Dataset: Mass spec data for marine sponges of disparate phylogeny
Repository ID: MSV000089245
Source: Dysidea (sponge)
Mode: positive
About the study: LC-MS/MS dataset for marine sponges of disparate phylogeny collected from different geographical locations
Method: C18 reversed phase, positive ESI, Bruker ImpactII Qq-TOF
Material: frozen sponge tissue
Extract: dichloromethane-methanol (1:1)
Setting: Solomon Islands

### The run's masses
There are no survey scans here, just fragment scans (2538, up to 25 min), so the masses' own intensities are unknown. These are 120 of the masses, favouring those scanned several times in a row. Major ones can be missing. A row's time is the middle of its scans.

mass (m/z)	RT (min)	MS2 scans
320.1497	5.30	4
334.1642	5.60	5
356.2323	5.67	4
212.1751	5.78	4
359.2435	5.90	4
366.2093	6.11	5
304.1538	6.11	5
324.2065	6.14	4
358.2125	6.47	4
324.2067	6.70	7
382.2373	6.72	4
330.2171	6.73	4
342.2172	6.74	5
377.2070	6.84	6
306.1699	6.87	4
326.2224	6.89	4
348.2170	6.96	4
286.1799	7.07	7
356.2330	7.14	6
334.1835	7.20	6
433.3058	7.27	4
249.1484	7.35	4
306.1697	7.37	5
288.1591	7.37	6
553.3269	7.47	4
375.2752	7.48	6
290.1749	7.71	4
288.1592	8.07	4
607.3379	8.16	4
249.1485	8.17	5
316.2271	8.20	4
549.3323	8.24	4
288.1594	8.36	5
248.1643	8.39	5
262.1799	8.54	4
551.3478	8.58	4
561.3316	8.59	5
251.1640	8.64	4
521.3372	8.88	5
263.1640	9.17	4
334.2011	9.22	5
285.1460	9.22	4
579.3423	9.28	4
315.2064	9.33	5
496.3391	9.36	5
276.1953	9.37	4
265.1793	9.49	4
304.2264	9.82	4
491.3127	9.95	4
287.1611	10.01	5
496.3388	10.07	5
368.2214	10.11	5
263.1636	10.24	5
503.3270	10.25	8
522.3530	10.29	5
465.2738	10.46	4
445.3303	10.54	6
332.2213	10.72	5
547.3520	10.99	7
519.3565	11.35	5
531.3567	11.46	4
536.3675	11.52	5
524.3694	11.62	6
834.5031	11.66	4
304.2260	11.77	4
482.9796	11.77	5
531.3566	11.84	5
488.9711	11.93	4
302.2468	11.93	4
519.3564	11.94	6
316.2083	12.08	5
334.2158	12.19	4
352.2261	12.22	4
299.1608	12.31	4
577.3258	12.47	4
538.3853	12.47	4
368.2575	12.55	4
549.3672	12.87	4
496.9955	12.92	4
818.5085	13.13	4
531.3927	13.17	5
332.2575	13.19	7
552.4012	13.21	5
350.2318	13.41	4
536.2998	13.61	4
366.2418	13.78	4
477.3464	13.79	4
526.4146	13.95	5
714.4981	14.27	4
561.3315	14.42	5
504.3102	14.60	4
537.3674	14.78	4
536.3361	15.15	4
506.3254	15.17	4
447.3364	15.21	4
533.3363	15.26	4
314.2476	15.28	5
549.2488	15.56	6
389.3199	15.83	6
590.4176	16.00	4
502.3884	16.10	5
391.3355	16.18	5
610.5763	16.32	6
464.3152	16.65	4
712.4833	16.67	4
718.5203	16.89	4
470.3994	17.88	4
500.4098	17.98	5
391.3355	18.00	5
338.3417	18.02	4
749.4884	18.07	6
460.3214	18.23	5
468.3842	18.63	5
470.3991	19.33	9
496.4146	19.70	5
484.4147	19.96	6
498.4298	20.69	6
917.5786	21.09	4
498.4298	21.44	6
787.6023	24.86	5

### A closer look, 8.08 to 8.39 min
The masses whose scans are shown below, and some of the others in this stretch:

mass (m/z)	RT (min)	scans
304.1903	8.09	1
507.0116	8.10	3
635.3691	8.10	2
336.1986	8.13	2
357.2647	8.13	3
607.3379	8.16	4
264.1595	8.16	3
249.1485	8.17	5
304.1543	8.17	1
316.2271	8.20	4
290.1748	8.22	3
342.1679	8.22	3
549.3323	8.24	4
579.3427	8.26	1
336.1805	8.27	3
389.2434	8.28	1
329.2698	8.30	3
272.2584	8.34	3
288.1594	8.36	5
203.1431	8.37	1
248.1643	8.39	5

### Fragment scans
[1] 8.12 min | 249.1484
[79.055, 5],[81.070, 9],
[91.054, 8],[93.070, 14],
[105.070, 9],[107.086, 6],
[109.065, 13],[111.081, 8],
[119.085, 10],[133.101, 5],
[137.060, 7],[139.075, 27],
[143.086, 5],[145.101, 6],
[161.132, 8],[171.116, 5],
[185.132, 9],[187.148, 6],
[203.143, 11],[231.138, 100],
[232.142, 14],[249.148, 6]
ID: The ion is C15H21O3+.
Annotated peaks: 79.055: C6H7+ loss of C9H14O3 | 81.070: C6H9+ loss of C9H12O3 | 91.054: C7H7+ loss of C8H14O3 | 93.070: C7H9+ loss of C8H12O3 | 105.070: C8H9+ loss of C7H12O3 | 107.086: C8H11+ loss of C7H10O3 | 109.065: C7H9O+ loss of C8H12O2 | 111.081: C7H11O+ loss of C8H10O2 | 119.085: C9H11+ loss of C6H10O3 | 133.101: C10H13+ loss of C5H8O3 | 137.060: C8H9O2+ loss of C7H12O | 139.075: C8H11O2+ loss of C7H10O | 143.086: C11H11+ loss of C4H10O3 | 145.101: C11H13+ loss of C4H8O3 | 161.132: C12H17+ loss of C3H4O3 | 171.116: C13H15+ loss of C2H6O3 | 185.132: C14H17+ loss of CH2O2 + H2O | 187.148: C14H19+ loss of CH2O3 | 203.143: C14H19O+ loss of CH2O2 | 231.138: C15H19O2+ loss of H2O | 249.148: precursor

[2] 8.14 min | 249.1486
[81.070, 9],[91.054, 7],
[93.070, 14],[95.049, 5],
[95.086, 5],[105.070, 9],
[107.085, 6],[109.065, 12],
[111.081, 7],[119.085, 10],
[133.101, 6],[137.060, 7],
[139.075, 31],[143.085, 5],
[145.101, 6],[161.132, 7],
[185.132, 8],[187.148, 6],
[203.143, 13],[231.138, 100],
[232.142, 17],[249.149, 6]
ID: The ion is C15H21O3+.
Annotated peaks: 81.070: C6H9+ loss of C9H12O3 | 91.054: C7H7+ loss of C8H14O3 | 93.070: C7H9+ loss of C8H12O3 | 95.049: C6H7O+ loss of C9H14O2 | 95.086: C7H11+ loss of C8H10O3 | 105.070: C8H9+ loss of C7H12O3 | 107.085: C8H11+ loss of C7H10O3 | 109.065: C7H9O+ loss of C8H12O2 | 111.081: C7H11O+ loss of C8H10O2 | 119.085: C9H11+ loss of C6H10O3 | 133.101: C10H13+ loss of C5H8O3 | 137.060: C8H9O2+ loss of C7H12O | 139.075: C8H11O2+ loss of C7H10O | 143.085: C11H11+ loss of C4H10O3 | 145.101: C11H13+ loss of C4H8O3 | 161.132: C12H17+ loss of C3H4O3 | 185.132: C14H17+ loss of CH2O2 + H2O | 187.148: C14H19+ loss of CH2O3 | 203.143: C14H19O+ loss of CH2O2 | 231.138: C15H19O2+ loss of H2O | 249.149: precursor

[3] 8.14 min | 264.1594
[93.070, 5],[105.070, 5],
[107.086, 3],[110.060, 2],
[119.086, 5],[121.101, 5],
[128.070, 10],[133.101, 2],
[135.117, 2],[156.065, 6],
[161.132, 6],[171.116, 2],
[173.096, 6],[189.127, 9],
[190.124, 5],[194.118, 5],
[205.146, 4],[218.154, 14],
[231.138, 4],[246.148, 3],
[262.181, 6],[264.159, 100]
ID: C15H22NO3+; most likely C15H21NO3 as [M+H]+. No structure assigned.
Annotated peaks: 93.070: C7H9+ loss of C8H13NO3 | 105.070: C8H9+ loss of C7H13NO3 | 107.086: C8H11+ loss of C7H11NO3 | 110.060: C6H8NO+ loss of C9H14O2 | 119.086: C9H11+ loss of C6H11NO3 | 128.070: C6H10NO2+ loss of C9H12O | 133.101: C10H13+ loss of C5H9NO3 | 156.065: C7H10NO3+ loss of C8H12 | 161.132: C12H17+ loss of C3H5NO3 | 171.116: C13H15+ loss of C2H7NO3 | 173.096: C12H13O+ loss of C3H9NO2 | 189.127: C13H17O+ loss of C2H5NO2 | 194.118: C11H16NO2+ loss of C4H6O | 205.146: C13H19NO+• | 218.154: C14H20NO+ loss of CH2O2 | 246.148: C15H20NO2+ loss of H2O | 264.159: precursor

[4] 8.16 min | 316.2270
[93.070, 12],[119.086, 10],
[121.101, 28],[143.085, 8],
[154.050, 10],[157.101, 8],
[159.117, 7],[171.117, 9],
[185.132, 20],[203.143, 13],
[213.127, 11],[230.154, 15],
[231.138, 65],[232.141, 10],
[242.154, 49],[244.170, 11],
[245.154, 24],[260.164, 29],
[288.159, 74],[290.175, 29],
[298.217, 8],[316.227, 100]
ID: Best ion formula, uncertain: C20H30NO2+. This spectrum alone may not be enough to confirm it.
Annotated peaks: 93.070: C7H9+ | 119.086: C9H11+ loss of C11H19NO2 | 143.085: C11H11+ loss of C9H19NO2 | 157.101: C12H13+ loss of C8H17NO2 | 159.117: C12H15+ loss of C8H15NO2 | 171.117: C13H15+ loss of C7H15NO2 | 185.132: C14H17+ loss of C6H13NO2 | 203.143: C14H19O+ loss of C6H11NO | 213.127: C15H17O+ loss of C5H13NO | 230.154: C15H20NO+ loss of C5H10O | 231.138: C15H19O2+ loss of C5H11N | 242.154: C16H20NO+ loss of C4H10O | 244.170: C16H22NO+ loss of C4H8O | 245.154: C16H21O2+ loss of C4H9N | 260.164: C16H22NO2+ loss of C4H8 | 298.217: C20H28NO+ loss of H2O | 316.227: precursor

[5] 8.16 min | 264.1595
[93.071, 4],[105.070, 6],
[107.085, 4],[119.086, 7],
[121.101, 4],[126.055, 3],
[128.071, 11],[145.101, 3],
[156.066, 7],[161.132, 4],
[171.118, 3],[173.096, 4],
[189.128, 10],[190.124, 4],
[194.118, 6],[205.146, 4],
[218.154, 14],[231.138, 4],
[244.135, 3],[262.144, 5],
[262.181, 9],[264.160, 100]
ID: C15H22NO3+; most likely C15H21NO3 as [M+H]+. No structure assigned.
Annotated peaks: 105.070: C8H9+ loss of C7H13NO3 | 107.085: C8H11+ loss of C7H11NO3 | 119.086: C9H11+ loss of C6H11NO3 | 126.055: C6H8NO2+ loss of C9H14O | 128.071: C6H10NO2+ loss of C9H12O | 145.101: C11H13+ loss of C4H9NO3 | 156.066: C7H10NO3+ loss of C8H12 | 161.132: C12H17+ loss of C3H5NO3 | 173.096: C12H13O+ loss of C3H9NO2 | 189.128: C13H17O+ loss of C2H5NO2 | 194.118: C11H16NO2+ loss of C4H6O | 205.146: C13H19NO+• | 218.154: C14H20NO+ loss of CH2O2 | 264.160: precursor

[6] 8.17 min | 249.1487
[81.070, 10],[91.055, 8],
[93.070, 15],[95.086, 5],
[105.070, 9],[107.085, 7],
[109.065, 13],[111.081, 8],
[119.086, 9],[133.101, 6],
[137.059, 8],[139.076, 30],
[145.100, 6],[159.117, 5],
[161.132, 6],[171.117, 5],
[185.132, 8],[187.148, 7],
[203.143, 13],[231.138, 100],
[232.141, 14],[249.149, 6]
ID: The ion is C15H21O3+.
Annotated peaks: 81.070: C6H9+ loss of C9H12O3 | 91.055: C7H7+ loss of C8H14O3 | 93.070: C7H9+ loss of C8H12O3 | 95.086: C7H11+ loss of C8H10O3 | 105.070: C8H9+ loss of C7H12O3 | 107.085: C8H11+ loss of C7H10O3 | 109.065: C7H9O+ loss of C8H12O2 | 111.081: C7H11O+ loss of C8H10O2 | 119.086: C9H11+ loss of C6H10O3 | 133.101: C10H13+ loss of C5H8O3 | 137.059: C8H9O2+ loss of C7H12O | 139.076: C8H11O2+ loss of C7H10O | 145.100: C11H13+ loss of C4H8O3 | 159.117: C12H15+ loss of C3H6O3 | 161.132: C12H17+ loss of C3H4O3 | 171.117: C13H15+ loss of C2H6O3 | 185.132: C14H17+ loss of CH2O2 + H2O | 187.148: C14H19+ loss of CH2O3 | 203.143: C14H19O+ loss of CH2O2 | 231.138: C15H19O2+ loss of H2O | 249.149: precursor

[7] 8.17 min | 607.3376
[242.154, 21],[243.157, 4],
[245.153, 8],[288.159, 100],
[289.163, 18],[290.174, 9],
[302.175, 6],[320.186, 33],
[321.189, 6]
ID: Tentative formulas, best first: C35H47N2O7+, score 0.14.

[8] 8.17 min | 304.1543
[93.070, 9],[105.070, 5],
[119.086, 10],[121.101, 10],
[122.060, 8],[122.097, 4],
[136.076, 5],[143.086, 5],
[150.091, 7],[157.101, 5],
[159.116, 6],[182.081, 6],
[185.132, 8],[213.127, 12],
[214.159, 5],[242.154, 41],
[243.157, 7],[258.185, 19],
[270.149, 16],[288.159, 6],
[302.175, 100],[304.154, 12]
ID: By mass alone: 159.116 C12H15+, 150.091 C9H12NO+, 143.086 C11H11+, 122.060 C7H8NO+, 119.086 C9H11+, 105.070 C8H9+, 93.070 C7H9+.

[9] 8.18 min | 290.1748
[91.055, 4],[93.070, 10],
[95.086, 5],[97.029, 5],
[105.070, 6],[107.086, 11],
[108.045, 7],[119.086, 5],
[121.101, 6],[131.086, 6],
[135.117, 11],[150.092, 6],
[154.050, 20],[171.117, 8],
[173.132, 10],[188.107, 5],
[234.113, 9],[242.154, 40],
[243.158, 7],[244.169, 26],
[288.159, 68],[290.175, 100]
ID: The ion is C17H24NO3+.
Annotated peaks: 91.055: C7H7+ loss of C10H17NO3 | 93.070: C7H9+ loss of C10H15NO3 | 95.086: C7H11+ loss of C10H13NO3 | 97.029: C5H5O2+ loss of C12H19NO | 105.070: C8H9+ loss of C9H15NO3 | 107.086: C8H11+ loss of C9H13NO3 | 108.045: C6H6NO+ loss of C11H18O2 | 119.086: C9H11+ loss of C8H13NO3 | 131.086: C10H11+ loss of C7H13NO3 | 150.092: C9H12NO+ loss of C8H12O2 | 154.050: C7H8NO3+ loss of C10H16 | 171.117: C13H15+ loss of C4H9NO3 | 173.132: C13H17+ loss of C4H7NO3 | 188.107: C12H14NO+ loss of C5H10O2 | 234.113: C13H16NO3+ loss of C4H8 | 242.154: C16H20NO+ loss of CH4O2 | 244.169: C16H22NO+ loss of CH2O2 | 290.175: precursor

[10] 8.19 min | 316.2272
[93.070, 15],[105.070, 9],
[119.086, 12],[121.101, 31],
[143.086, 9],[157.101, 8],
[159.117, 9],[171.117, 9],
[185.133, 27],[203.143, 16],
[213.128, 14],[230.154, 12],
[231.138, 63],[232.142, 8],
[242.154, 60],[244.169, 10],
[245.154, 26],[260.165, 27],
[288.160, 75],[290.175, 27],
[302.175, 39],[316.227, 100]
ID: Mass differences fit C4H8 to 260.165. By mass alone: 171.117 C13H15+, 159.117 C12H15+, 157.101 C12H13+, 143.086 C11H11+, 119.086 C9H11+, 105.070 C8H9+, 93.070 C7H9+.

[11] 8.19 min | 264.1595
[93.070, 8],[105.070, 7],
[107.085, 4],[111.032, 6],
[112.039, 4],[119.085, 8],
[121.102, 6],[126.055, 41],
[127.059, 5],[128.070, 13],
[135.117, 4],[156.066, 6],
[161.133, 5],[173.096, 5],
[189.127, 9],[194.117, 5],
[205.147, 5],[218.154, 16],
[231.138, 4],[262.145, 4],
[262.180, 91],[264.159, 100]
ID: C15H22NO3+; most likely C15H21NO3 as [M+H]+. No structure assigned.

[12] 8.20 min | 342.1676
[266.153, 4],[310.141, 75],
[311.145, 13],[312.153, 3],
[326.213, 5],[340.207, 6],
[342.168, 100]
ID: C18H25NNaO4+; most likely C18H25NO4 as [M+Na]+. No structure assigned. Another ion of the same compound would help confirm this.
Annotated peaks: 266.153: C18H20NO+ | 310.141: C17H21NNaO3+ loss of CH4O | 342.168: precursor

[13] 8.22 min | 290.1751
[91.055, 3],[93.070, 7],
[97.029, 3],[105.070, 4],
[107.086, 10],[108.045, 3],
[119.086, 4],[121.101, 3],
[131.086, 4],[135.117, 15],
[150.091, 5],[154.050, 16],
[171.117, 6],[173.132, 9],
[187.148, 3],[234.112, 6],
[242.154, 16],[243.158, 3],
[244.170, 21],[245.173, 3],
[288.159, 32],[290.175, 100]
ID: The ion is C17H24NO3+.
Annotated peaks: 91.055: C7H7+ loss of C10H17NO3 | 93.070: C7H9+ loss of C10H15NO3 | 97.029: C5H5O2+ loss of C12H19NO | 105.070: C8H9+ loss of C9H15NO3 | 107.086: C8H11+ loss of C9H13NO3 | 108.045: C6H6NO+ loss of C11H18O2 | 119.086: C9H11+ loss of C8H13NO3 | 131.086: C10H11+ loss of C7H13NO3 | 150.091: C9H12NO+ loss of C8H12O2 | 154.050: C7H8NO3+ loss of C10H16 | 171.117: C13H15+ loss of C4H9NO3 | 173.132: C13H17+ loss of C4H7NO3 | 187.148: C14H19+ loss of C3H5NO3 | 234.112: C13H16NO3+ loss of C4H8 | 242.154: C16H20NO+ loss of CH4O2 | 244.170: C16H22NO+ loss of CH2O2 | 290.175: precursor

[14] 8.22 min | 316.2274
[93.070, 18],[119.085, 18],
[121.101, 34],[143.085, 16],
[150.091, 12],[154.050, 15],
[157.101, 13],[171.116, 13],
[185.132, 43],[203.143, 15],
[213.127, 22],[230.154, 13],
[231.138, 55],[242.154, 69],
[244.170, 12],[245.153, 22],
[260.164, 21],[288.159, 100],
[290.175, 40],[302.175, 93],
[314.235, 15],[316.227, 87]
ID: Mass differences fit C4H8 to 260.164. By mass alone: 171.116 C13H15+, 157.101 C12H13+, 150.091 C9H12NO+, 143.085 C11H11+, 119.085 C9H11+, 93.070 C7H9+.

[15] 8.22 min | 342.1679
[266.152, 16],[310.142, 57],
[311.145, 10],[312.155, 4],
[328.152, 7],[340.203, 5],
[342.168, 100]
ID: C18H25NNaO4+; most likely C18H25NO4 as [M+Na]+. No structure assigned. Another ion of the same compound would help confirm this.
Annotated peaks: 266.152: C16H21NNaO+ loss of C2H4O3 | 310.142: C17H21NNaO3+ loss of CH4O | 312.155: C17H23NNaO3+ loss of CH2O | 328.152: C17H23NNaO4+ loss of CH2 | 342.168: precursor

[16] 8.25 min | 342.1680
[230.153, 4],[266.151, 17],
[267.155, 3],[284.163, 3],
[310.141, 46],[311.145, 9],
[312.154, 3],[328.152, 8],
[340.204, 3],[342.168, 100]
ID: Best ion formula, uncertain: C18H25NNaO4+. Another ion of the same compound would help confirm this.
Annotated peaks: 230.153: C15H20NO+ loss of C3H5NaO3 | 266.151: C16H21NNaO+ loss of C2H4O3 | 310.141: C17H21NNaO3+ loss of CH4O | 328.152: C17H23NNaO4+ loss of CH2 | 342.168: precursor

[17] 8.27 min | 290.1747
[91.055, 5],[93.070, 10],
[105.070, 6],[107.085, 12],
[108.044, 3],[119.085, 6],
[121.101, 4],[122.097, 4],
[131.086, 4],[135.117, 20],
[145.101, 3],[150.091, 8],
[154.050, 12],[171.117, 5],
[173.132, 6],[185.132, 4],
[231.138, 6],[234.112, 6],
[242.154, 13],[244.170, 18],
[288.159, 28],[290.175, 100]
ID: The ion is C17H24NO3+.
Annotated peaks: 91.055: C7H7+ loss of C10H17NO3 | 93.070: C7H9+ loss of C10H15NO3 | 105.070: C8H9+ loss of C9H15NO3 | 107.085: C8H11+ loss of C9H13NO3 | 108.044: C6H6NO+ loss of C11H18O2 | 119.085: C9H11+ loss of C8H13NO3 | 122.097: C8H12N+ loss of C9H12O3 | 131.086: C10H11+ loss of C7H13NO3 | 145.101: C11H13+ loss of C6H11NO3 | 150.091: C9H12NO+ loss of C8H12O2 | 154.050: C7H8NO3+ loss of C10H16 | 171.117: C13H15+ loss of C4H9NO3 | 173.132: C13H17+ loss of C4H7NO3 | 185.132: C14H17+ loss of C3H7NO3 | 231.138: C15H19O2+ loss of C2H5NO | 234.112: C13H16NO3+ loss of C4H8 | 242.154: C16H20NO+ loss of CH4O2 | 244.170: C16H22NO+ loss of CH2O2 | 290.175: precursor

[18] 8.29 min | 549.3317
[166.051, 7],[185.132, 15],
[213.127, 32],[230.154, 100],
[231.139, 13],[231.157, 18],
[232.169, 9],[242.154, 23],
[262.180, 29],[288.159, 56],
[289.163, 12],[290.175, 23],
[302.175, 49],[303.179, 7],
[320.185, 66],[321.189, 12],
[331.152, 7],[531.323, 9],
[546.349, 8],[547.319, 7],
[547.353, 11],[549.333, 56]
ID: No annotation.

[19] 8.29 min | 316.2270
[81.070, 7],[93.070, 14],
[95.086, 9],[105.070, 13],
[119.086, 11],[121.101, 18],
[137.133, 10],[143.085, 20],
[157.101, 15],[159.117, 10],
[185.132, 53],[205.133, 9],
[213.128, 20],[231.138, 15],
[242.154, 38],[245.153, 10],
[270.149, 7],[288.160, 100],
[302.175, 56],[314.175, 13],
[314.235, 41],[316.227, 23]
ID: Best ion formula, uncertain: C20H30NO2+. This scan alone may not settle the call.
Annotated peaks: 81.070: C6H9+ | 93.070: C7H9+ | 95.086: C7H11+ | 105.070: C8H9+ | 119.086: C9H11+ loss of C11H19NO2 | 137.133: C10H17+ loss of C10H13NO2 | 143.085: C11H11+ loss of C9H19NO2 | 157.101: C12H13+ loss of C8H17NO2 | 159.117: C12H15+ loss of C8H15NO2 | 185.132: C14H17+ loss of C6H13NO2 | 213.128: C15H17O+ loss of C5H13NO | 231.138: C15H19O2+ loss of C5H11N | 242.154: C16H20NO+ loss of C4H10O | 245.153: C16H21O2+ loss of C4H9N | 316.227: precursor

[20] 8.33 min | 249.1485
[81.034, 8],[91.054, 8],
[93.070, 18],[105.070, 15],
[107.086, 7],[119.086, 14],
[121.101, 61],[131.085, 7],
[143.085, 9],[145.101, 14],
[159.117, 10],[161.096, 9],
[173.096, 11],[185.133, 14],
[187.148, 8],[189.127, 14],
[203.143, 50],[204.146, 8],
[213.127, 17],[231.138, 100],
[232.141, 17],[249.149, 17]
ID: C15H21O3+; most likely C15H20O3 as [M+H]+. No structure assigned.
Annotated peaks: 81.034: C5H5O+ loss of C10H16O2 | 91.054: C7H7+ loss of C8H14O3 | 93.070: C7H9+ loss of C8H12O3 | 105.070: C8H9+ loss of C7H12O3 | 107.086: C8H11+ loss of C7H10O3 | 119.086: C9H11+ loss of C6H10O3 | 131.085: C10H11+ loss of C5H10O3 | 143.085: C11H11+ loss of C4H10O3 | 145.101: C11H13+ loss of C4H8O3 | 159.117: C12H15+ loss of C3H6O3 | 161.096: C11H13O+ loss of C4H8O2 | 173.096: C12H13O+ loss of C3H8O2 | 185.133: C14H17+ loss of CH2O2 + H2O | 187.148: C14H19+ loss of CH2O3 | 189.127: C13H17O+ loss of C2H4O2 | 203.143: C14H19O+ loss of CH2O2 | 213.127: C15H17O+ loss of 2 H2O | 231.138: C15H19O2+ loss of H2O | 249.149: precursor

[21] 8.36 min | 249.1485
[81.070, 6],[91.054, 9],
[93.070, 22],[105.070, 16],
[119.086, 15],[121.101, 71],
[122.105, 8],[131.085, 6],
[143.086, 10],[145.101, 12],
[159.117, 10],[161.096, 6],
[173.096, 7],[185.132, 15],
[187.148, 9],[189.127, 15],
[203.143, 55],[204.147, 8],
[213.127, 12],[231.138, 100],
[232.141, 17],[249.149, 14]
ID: C15H21O3+; most likely C15H20O3 as [M+H]+. No structure assigned.
Annotated peaks: 81.070: C6H9+ loss of C9H12O3 | 91.054: C7H7+ loss of C8H14O3 | 93.070: C7H9+ loss of C8H12O3 | 105.070: C8H9+ loss of C7H12O3 | 119.086: C9H11+ loss of C6H10O3 | 131.085: C10H11+ loss of C5H10O3 | 143.086: C11H11+ loss of C4H10O3 | 145.101: C11H13+ loss of C4H8O3 | 159.117: C12H15+ loss of C3H6O3 | 161.096: C11H13O+ loss of C4H8O2 | 173.096: C12H13O+ loss of C3H8O2 | 185.132: C14H17+ loss of CH2O2 + H2O | 187.148: C14H19+ loss of CH2O3 | 189.127: C13H17O+ loss of C2H4O2 | 203.143: C14H19O+ loss of CH2O2 | 213.127: C15H17O+ loss of 2 H2O | 231.138: C15H19O2+ loss of H2O | 249.149: precursor

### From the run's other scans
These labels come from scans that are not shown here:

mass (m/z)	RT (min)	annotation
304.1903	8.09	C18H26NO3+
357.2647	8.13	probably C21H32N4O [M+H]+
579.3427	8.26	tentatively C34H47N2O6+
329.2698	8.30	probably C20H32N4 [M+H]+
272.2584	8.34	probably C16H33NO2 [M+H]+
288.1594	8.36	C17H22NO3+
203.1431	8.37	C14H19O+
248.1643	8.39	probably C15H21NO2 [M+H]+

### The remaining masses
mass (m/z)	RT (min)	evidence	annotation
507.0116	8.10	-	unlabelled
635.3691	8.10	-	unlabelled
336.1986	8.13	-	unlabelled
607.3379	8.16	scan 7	unlabelled
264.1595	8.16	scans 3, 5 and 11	probably C15H21NO3 [M+H]+
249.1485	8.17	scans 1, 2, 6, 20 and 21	probably C15H20O3 [M+H]+
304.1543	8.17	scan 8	unlabelled
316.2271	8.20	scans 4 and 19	tentatively C20H30NO2+
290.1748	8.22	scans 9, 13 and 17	C17H24NO3+
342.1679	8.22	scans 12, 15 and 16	probably C18H25NO4 [M+Na]+
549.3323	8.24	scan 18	unlabelled
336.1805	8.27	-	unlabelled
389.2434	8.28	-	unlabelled